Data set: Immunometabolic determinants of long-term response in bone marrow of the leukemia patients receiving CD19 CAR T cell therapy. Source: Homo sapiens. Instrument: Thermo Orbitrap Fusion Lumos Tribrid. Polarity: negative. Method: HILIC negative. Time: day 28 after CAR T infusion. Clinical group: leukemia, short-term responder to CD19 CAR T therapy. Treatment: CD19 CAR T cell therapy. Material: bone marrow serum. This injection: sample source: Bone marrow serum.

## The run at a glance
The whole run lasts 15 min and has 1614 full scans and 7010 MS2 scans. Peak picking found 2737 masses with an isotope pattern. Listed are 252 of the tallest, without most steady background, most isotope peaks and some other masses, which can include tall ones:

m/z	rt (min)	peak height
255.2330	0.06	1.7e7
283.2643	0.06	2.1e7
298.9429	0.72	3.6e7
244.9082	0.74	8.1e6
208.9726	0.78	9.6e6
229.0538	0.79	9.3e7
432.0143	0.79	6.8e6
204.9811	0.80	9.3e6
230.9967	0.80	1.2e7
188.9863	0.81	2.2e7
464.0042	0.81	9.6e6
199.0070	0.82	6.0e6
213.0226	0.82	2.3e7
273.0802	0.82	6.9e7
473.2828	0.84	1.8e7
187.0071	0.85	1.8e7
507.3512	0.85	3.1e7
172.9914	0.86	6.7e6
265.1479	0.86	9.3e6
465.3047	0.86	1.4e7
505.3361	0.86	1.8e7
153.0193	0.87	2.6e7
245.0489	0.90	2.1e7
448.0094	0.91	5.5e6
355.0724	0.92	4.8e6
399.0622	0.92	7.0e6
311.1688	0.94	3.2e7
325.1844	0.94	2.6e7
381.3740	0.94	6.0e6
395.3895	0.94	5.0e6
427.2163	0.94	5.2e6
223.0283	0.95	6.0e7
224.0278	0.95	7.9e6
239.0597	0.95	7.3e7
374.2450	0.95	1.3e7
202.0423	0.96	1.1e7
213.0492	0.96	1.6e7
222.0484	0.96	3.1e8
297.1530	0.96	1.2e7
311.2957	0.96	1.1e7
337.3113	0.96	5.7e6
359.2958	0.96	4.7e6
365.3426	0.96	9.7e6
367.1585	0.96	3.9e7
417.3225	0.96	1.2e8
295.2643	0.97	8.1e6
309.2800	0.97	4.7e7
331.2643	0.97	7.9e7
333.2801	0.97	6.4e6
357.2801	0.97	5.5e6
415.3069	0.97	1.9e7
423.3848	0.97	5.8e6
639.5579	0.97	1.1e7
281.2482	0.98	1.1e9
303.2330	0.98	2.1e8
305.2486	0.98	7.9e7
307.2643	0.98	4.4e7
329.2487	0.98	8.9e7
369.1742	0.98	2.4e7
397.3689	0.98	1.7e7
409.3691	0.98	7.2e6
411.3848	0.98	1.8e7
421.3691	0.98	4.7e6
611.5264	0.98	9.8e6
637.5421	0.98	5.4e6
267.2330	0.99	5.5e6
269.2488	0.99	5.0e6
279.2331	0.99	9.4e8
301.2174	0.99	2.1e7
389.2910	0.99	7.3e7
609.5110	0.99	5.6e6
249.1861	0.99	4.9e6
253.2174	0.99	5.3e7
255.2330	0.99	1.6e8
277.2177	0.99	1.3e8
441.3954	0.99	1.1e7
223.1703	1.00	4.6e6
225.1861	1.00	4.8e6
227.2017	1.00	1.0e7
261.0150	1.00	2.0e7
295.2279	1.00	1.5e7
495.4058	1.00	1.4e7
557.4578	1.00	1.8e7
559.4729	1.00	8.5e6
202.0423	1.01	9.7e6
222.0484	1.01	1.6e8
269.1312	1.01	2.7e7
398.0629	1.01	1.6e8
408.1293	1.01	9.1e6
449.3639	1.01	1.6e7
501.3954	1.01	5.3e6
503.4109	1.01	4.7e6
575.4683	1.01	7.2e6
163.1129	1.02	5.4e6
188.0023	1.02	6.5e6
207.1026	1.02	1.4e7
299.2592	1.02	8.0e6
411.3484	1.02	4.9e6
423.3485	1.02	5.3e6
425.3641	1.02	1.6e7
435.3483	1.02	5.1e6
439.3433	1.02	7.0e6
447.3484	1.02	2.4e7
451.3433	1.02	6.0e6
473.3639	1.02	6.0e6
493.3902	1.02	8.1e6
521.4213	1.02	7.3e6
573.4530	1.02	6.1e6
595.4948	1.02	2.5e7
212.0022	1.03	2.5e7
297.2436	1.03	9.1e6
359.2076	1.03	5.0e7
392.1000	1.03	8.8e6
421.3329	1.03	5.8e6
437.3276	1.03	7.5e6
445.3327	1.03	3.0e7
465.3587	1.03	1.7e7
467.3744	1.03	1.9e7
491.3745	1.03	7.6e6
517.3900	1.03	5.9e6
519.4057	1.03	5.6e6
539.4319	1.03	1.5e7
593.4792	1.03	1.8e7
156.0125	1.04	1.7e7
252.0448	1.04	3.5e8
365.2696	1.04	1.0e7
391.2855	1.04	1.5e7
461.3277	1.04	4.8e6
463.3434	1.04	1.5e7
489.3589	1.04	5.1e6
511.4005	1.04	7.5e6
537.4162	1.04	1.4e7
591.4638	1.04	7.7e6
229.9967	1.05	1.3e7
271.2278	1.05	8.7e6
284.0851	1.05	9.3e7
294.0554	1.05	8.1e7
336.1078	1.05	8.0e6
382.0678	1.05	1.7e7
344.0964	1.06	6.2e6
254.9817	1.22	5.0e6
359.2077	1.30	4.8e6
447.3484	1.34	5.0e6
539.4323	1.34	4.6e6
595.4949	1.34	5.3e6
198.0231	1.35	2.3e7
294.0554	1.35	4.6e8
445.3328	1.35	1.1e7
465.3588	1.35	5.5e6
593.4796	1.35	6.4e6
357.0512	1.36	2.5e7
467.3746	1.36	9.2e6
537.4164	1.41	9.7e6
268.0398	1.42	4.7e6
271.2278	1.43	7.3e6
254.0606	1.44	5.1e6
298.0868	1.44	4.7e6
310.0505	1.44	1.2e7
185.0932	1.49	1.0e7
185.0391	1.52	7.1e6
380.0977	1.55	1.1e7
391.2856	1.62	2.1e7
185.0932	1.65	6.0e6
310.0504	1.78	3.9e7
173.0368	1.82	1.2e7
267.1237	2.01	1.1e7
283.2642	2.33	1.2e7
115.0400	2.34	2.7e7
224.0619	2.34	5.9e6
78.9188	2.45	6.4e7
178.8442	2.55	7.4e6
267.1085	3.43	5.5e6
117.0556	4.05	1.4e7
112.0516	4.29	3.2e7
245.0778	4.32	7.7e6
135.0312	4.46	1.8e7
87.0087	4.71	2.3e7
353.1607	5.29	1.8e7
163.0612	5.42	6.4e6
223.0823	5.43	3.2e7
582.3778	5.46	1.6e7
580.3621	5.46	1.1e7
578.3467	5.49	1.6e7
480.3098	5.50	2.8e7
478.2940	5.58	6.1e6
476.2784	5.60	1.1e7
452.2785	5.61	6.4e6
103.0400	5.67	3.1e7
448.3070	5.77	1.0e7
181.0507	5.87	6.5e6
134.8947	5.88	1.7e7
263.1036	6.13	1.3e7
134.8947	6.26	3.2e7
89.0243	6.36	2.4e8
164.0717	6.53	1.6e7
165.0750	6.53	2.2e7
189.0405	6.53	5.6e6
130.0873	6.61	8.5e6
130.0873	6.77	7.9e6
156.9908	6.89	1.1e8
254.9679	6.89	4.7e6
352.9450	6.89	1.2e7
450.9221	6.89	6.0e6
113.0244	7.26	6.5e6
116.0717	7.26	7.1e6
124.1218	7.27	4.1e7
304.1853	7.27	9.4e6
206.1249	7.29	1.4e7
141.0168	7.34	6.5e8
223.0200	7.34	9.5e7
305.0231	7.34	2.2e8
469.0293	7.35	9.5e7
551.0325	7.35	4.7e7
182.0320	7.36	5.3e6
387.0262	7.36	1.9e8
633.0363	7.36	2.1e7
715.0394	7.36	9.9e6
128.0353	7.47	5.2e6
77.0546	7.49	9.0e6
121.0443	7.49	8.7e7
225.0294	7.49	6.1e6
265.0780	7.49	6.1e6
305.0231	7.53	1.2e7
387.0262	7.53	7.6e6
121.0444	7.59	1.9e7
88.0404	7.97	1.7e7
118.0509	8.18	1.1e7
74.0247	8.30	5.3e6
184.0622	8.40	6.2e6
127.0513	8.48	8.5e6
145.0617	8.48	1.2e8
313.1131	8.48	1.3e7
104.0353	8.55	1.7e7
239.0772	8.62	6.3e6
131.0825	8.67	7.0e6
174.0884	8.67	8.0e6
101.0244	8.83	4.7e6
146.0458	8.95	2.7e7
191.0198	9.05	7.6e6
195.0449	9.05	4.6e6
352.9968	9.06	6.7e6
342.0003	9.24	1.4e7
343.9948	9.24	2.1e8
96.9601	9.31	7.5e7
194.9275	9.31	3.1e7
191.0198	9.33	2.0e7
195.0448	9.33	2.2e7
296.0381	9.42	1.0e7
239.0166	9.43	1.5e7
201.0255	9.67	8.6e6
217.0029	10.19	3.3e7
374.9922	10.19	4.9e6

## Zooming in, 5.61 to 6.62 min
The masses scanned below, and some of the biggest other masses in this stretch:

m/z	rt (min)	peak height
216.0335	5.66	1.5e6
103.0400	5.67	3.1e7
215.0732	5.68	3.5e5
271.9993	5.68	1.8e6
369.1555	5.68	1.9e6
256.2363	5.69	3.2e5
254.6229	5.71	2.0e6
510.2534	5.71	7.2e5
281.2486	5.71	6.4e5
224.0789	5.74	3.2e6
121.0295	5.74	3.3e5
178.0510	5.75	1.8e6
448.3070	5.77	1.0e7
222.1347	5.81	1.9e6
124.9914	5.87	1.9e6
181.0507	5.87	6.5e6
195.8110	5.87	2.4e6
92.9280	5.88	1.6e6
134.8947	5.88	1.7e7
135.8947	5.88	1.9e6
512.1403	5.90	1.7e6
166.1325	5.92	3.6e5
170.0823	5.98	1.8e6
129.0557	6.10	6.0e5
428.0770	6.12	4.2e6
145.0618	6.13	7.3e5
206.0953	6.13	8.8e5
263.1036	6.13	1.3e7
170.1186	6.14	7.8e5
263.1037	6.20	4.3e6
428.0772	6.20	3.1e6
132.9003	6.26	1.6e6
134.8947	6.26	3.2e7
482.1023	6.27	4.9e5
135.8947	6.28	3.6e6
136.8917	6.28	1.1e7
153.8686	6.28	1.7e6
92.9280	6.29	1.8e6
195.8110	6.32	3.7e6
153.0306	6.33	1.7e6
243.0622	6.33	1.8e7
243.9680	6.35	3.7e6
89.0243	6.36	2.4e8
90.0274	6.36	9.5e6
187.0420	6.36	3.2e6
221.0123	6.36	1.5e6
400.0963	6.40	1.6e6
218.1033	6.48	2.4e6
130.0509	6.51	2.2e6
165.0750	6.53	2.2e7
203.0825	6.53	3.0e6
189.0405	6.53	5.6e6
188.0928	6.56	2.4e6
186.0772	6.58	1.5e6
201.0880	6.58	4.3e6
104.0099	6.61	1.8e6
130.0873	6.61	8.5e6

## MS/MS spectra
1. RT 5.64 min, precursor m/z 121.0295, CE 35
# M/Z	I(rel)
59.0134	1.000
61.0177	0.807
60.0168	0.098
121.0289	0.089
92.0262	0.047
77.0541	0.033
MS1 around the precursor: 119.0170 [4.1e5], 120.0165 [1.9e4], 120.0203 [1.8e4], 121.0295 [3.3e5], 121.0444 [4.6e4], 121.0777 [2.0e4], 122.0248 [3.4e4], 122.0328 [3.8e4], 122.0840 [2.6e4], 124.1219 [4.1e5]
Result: Ion C7H5O2-, likely [M-H]- of C7H6O2; structure open.

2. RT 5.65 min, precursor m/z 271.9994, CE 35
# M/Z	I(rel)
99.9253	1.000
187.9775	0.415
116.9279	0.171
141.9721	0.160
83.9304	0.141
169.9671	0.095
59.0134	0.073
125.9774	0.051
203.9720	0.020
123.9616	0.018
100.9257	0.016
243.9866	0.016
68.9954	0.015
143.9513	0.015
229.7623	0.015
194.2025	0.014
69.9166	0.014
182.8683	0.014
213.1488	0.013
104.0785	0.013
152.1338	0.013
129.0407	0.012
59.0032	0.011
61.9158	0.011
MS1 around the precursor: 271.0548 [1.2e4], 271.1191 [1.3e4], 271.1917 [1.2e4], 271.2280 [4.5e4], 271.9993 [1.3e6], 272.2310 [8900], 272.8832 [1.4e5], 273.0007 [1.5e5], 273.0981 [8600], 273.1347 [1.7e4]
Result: Likely inorganic or metal-containing ion. Confidence 0.80.

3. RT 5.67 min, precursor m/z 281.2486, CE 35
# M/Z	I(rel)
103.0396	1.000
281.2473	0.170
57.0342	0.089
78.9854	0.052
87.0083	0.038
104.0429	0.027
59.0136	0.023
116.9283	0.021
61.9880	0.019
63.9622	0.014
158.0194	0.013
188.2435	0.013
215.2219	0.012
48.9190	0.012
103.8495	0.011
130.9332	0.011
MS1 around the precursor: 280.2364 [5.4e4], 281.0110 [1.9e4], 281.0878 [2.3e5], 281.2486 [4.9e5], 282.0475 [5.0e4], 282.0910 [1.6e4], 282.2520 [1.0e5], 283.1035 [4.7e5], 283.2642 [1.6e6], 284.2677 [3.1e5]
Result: Best ion formula, uncertain: C18H33O2-. A better scan would help confirm this. Some main peaks are unassigned, so the spectrum may be mixed.

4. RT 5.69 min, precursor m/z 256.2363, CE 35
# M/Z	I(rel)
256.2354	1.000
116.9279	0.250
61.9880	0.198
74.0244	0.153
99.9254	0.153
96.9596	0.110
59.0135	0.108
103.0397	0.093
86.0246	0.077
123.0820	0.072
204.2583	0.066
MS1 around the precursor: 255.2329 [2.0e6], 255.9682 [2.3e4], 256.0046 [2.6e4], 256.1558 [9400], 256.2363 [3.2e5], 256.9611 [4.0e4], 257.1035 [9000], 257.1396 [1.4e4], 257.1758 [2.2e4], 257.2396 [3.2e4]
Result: Best ion formula, uncertain: C16H31O2-. What was isolated is the M+1 isotope of that ion.

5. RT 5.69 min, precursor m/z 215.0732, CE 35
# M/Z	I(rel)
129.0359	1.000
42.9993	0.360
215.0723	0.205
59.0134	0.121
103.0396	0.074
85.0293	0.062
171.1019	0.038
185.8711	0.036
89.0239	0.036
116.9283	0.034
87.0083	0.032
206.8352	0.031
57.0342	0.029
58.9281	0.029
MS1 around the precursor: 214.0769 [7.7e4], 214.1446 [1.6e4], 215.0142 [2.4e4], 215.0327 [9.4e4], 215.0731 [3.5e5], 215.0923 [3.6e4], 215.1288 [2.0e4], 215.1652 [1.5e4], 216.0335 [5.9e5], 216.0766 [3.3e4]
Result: By mass alone: 103.0396 C4H7O3-, 85.0293 C4H5O2-, 59.0134 C2H3O2-.

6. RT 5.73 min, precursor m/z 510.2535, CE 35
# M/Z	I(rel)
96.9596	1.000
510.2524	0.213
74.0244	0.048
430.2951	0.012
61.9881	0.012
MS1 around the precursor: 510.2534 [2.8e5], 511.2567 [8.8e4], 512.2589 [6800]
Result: Tentatively CC(CCC(=O)NCC(=O)O)C1CCC2C3CC=C4CC(OS(=O)(=O)O)CCC4(C)C3CCC12C or a related isomer (C26H41NO7S, [M-H]-). Confidence 0.52.
Candidates for C26H41NO7S [M-H]-, with the chance of each: CC(CCC(=O)NCC(=O)O)C1CCC2C3CC=C4CC(OS(=O)(=O)O)CCC4(C)C3CCC12C, p=0.43 | other, p=0.57
Fragment ions: 74.0244 = C2H4NO2- | 96.9596 = HO4S- | 510.2524 = precursor

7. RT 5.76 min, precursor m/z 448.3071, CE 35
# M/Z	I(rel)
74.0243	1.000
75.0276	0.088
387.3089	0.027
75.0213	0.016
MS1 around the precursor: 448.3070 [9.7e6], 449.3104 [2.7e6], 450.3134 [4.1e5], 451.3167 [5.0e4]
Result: Ion C26H42NO5-, likely [M-H]- of C26H43NO5; structure open. Confidence 0.94.
Candidates for C26H43NO5 [M-H]-, with the chance of each: glycodeoxycholic acid, CC(CCC(=O)NCC(=O)O)C1CCC2C3CCC4CC(O)CCC4(C)C3CC(O)C12C, p=0.26 | Glycoursodeoxycholic acid, CC(CCC(=O)NCC(=O)O)C1CCC2C3C(O)CC4CC(O)CCC4(C)C3CCC12C, p=0.11 | Glycohyodeoxycholic acid, CC(CCC(=O)NCC(=O)O)C1CCC2C3CC(O)C4CC(O)CCC4(C)C3CCC12C, p=0.08 | other, p=0.55
Fragment ions: 74.0243 = C2H4NO2-

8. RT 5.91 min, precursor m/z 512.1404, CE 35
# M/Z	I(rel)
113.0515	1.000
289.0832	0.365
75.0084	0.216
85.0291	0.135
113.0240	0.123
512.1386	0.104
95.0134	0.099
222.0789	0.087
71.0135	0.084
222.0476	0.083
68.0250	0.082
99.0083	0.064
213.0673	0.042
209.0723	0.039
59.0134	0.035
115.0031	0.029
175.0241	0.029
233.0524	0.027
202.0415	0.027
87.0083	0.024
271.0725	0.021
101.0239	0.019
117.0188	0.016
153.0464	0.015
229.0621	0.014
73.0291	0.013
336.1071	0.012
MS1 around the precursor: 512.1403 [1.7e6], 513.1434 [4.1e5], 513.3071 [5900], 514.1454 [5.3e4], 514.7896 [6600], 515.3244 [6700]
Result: By mass alone: 113.0240 C5H5O3-, 99.0083 C4H3O3-, 95.0134 C5H3O2-, 85.0291 C4H5O2-, 75.0084 C2H3O3-, 71.0135 C3H3O2-, 68.0250 C2H2N3-.

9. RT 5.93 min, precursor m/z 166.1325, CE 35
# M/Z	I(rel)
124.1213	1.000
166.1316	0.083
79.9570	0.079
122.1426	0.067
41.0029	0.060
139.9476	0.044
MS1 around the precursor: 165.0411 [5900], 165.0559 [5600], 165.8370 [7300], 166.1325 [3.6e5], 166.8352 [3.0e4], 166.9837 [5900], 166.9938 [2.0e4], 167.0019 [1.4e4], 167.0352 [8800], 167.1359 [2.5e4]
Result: Losses from the precursor: C2H2O to 124.1213.

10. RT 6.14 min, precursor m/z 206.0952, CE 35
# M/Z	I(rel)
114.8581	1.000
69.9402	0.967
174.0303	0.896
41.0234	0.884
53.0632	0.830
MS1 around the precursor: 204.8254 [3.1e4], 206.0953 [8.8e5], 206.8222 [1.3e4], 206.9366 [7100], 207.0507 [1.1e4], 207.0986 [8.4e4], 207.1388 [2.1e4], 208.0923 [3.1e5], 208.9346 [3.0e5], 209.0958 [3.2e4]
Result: Best ion formula, uncertain: C9H17ClNO2-. Another ion of the same compound would help confirm this. Some main peaks are unassigned, so the spectrum may be mixed.

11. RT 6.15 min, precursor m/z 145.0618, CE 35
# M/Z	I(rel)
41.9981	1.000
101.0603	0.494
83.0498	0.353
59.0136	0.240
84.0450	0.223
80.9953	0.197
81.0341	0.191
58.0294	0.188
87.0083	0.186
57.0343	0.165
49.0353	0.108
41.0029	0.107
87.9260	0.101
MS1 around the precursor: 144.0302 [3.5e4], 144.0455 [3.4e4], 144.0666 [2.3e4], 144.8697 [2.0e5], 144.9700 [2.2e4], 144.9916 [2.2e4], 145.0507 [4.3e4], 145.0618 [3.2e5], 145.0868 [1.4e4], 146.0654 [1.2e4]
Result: The ion is C5H9N2O3-. Confidence 1.00.
Fragment ions: 41.0029 = C2HO- | 41.9981 = CNO- | 57.0343 = C3H5O- (C2H4N2O2 lost) | 58.0294 = C2H4NO- (C3H5NO2 lost) | 59.0136 = C2H3O2- (C3H6N2O lost) | 84.0450 = C4H6NO- (CH3NO2 lost) | 87.0083 = C3H3O3- (C2H6N2 lost)

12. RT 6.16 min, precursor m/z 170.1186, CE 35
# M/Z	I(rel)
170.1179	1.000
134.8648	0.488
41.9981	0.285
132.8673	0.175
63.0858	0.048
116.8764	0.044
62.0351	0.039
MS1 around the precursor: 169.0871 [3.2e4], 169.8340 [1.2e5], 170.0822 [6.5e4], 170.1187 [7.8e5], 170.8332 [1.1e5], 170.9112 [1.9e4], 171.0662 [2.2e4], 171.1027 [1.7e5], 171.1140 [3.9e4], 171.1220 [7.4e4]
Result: Best ion formula, uncertain: C9H16NO2-.

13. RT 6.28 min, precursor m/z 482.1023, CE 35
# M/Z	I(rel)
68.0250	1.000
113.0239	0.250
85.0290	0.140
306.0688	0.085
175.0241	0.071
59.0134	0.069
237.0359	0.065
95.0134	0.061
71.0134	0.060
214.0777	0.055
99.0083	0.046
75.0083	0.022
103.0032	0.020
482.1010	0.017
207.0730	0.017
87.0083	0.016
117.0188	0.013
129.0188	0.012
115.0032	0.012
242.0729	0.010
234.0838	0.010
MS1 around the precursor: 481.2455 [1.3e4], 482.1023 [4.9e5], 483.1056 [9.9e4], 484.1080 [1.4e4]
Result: Tentative formulas, best first: C23H20N3O7S-, score 0.26; C15H24N5O9S2-, score 0.17. By mass alone: 113.0239 C5H5O3-, 95.0134 C5H3O2-, 85.0290 C4H5O2-, 71.0134 C3H3O2-, 68.0250 C2H2N3-, 59.0134 C2H3O2-. Commonly read as 113.0239 (hexuronic acid or hexose fragment), though other structures fit.

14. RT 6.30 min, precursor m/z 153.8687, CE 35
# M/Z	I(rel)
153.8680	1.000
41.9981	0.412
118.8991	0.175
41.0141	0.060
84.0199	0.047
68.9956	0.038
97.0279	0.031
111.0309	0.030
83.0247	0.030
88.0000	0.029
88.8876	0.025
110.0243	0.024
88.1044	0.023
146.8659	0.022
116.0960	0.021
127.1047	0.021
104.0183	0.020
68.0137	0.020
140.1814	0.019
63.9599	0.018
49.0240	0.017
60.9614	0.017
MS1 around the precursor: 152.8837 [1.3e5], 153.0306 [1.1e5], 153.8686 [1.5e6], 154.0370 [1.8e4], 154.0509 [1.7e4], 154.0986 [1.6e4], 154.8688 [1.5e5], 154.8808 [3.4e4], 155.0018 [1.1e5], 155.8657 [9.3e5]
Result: Unassigned.

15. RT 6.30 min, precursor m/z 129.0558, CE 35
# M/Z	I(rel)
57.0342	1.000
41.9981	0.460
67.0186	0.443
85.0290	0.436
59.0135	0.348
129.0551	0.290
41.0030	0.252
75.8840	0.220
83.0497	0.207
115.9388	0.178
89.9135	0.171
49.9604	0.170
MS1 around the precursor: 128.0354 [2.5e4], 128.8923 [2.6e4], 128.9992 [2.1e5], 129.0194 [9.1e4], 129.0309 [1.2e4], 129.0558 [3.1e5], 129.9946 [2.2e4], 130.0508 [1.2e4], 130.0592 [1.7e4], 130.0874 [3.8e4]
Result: The ion is C6H9O3-. Confidence 1.00.
Fragment ions: 41.0030 = C2HO- (C4H8O2 lost) | 57.0342 = C3H5O- (C3H4O2 lost) | 59.0135 = C2H3O2- (C4H6O lost) | 67.0186 = C4H3O- (C2H6O2 lost) | 83.0497 = C5H7O- (CH2O2 lost) | 85.0290 = C4H5O2- (C2H4O lost) | 129.0551 = precursor

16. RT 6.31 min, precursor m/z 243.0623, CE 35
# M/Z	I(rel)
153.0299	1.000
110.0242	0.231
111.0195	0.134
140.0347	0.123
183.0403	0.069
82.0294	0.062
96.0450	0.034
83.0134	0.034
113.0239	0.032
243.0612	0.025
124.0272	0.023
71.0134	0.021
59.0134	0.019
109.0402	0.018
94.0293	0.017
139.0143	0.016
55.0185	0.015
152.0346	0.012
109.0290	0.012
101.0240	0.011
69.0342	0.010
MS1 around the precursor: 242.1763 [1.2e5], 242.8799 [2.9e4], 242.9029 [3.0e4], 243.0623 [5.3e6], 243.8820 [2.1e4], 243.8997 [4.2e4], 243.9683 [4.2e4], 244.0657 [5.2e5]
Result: Neutral formula C9H12N2O6 ([M-H]-); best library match Pseudouridine, SMILES O=c1[nH]cc(C2OC(CO)C(O)C2O)c(=O)[nH]1.
Fragment ions: 55.0185 = C3H3O- | 59.0134 = C2H3O2- | 71.0134 = C3H3O2- | 82.0294 = C4H4NO- | 83.0134 = C4H3O2- | 96.0450 = C5H6NO- | 101.0240 = C4H5O3- | 109.0402 = C5H5N2O- | 110.0242 = C5H4NO2- | 111.0195 = C4H3N2O2- | 139.0143 = C5H3N2O3- | 140.0347 = C6H6NO3- | 152.0346 = C7H6NO3- (C2H5NO3 lost) | 153.0299 = C6H5N2O3- (C3H6O3 lost) | 183.0403 = C7H7N2O4- (C2H4O2 lost) | 243.0612 = precursor

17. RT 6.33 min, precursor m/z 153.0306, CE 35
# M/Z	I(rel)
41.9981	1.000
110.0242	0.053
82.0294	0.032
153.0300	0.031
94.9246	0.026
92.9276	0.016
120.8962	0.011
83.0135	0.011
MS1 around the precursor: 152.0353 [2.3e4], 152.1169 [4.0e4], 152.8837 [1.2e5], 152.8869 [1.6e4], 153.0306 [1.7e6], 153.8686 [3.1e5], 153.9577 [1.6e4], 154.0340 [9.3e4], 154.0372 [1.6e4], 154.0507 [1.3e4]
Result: Comes out with scan 16, whose fragments include this mass, so it may be a piece formed before the scan. Without that clue: The ion is C6H5N2O3-. Confidence 0.99.
Fragment ions: 41.9981 = CNO- | 110.0242 = C5H4NO2- (HNCO lost) | 153.0300 = precursor

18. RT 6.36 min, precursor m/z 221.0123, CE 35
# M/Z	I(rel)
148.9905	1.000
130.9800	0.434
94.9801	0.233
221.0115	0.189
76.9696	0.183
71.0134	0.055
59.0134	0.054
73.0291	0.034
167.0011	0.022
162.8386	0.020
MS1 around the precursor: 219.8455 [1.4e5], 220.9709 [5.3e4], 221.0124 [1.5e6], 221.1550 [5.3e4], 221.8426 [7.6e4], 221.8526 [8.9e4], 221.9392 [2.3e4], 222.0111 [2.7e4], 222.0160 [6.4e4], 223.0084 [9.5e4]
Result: Ion C7H9O6S-; neutral C7H10O6S, RDBE 3; structure open.
Fragment ions: 59.0134 = C2H3O2- | 71.0134 = C3H3O2- | 76.9696 = CHO2S- | 94.9801 = CH3O3S- | 130.9800 = C4H3O3S- (C3H6O3 lost) | 148.9905 = C4H5O4S- (C3H4O2 lost) | 221.0115 = precursor

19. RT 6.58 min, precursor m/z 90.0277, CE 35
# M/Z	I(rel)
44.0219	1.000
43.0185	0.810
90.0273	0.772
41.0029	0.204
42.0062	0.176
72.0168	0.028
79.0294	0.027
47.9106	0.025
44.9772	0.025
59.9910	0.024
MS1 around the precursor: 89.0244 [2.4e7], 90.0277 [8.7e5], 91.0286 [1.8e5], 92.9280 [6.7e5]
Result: Best ion formula, uncertain: C3H5O3-. What was isolated is the M+1 isotope of that ion.

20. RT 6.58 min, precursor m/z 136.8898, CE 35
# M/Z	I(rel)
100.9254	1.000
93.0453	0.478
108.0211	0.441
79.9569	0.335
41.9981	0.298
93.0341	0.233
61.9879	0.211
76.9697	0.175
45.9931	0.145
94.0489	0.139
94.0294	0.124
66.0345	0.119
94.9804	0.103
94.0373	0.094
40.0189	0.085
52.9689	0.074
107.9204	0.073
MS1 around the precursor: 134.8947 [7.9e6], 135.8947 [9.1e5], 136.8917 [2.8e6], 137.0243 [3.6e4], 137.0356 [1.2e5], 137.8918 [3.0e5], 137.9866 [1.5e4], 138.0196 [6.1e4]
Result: Likely inorganic or metal-containing ion. A better scan would help confirm this. Confidence 0.78.

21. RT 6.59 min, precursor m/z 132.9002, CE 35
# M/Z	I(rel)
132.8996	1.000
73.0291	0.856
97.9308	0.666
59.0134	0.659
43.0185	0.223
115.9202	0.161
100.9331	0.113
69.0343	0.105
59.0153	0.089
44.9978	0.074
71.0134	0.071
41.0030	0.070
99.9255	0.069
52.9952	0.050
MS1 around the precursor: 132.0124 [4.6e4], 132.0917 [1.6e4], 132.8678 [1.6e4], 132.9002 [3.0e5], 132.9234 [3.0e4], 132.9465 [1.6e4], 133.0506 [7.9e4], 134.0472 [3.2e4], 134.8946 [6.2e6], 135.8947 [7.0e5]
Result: Unknown.

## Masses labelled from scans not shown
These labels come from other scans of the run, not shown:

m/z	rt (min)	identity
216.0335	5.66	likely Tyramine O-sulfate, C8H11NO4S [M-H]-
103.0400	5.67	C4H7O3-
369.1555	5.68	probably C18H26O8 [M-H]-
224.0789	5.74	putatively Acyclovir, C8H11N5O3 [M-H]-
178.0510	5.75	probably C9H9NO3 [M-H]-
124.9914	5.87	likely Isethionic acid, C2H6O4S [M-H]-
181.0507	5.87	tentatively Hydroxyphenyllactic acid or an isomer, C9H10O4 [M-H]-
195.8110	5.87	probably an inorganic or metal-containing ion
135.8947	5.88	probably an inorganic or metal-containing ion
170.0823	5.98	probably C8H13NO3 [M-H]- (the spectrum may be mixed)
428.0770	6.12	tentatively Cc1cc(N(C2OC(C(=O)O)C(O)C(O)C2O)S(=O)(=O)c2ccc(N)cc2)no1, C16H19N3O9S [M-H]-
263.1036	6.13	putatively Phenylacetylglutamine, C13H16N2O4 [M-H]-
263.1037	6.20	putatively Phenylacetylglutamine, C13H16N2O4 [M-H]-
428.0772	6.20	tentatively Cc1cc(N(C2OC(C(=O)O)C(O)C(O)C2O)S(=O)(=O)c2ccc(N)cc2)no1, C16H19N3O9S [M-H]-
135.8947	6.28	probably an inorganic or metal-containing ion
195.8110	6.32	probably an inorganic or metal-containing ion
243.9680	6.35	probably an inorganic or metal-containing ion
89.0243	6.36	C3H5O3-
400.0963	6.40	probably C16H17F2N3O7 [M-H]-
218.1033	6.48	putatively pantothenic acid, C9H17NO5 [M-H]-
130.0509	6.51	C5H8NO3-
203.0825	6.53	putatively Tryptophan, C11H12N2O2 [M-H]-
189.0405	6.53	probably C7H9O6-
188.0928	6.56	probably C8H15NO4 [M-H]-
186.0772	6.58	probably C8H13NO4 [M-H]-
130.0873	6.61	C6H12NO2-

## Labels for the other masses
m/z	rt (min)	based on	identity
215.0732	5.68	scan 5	no label
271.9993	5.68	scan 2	probably an inorganic or metal-containing ion
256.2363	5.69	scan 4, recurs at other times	perhaps an isotope peak of C16H31O2- (perhaps background, or a peak's tail)
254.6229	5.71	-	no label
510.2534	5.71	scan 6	tentatively CC(CCC(=O)NCC(=O)O)C1CCC2C3CC=C4CC(OS(=O)(=O)O)CCC4(C)C3CCC12C or an isomer, C26H41NO7S [M-H]-
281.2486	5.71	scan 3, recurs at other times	tentatively C18H33O2- (the spectrum may be mixed) (perhaps background, or a peak's tail)
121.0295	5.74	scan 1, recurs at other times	probably C7H6O2 [M-H]- (perhaps background, or a peak's tail)
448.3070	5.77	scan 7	probably C26H43NO5 [M-H]-
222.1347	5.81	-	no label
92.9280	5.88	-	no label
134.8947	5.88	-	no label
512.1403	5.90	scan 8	no label
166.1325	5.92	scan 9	no label
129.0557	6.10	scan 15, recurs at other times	C6H9O3- (perhaps background, or a peak's tail)
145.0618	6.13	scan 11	C5H9N2O3-
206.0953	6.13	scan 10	tentatively C9H17ClNO2- (the spectrum may be mixed)
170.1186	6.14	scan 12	tentatively C9H16NO2-
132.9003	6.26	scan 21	no label
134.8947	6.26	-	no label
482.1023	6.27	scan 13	no label
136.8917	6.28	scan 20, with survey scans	probably an isotope peak of 134.8947
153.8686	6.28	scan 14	no label
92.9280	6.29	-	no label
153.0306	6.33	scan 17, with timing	C6H5N2O3-, probably an in-source fragment of the molecule that gives 243.0622 (putatively Pseudouridine)
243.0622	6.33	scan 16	putatively Pseudouridine, C9H12N2O6 [M-H]-
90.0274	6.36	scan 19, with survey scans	probably an isotope peak of 89.0243
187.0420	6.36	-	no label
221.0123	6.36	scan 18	C7H9O6S-
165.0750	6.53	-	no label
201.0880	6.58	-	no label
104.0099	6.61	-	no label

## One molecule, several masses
- At 6.33 min, 2 masses probably come from one molecule, putatively Pseudouridine (C9H12N2O6): 243.0622 [M-H]- and 153.0306 fragment.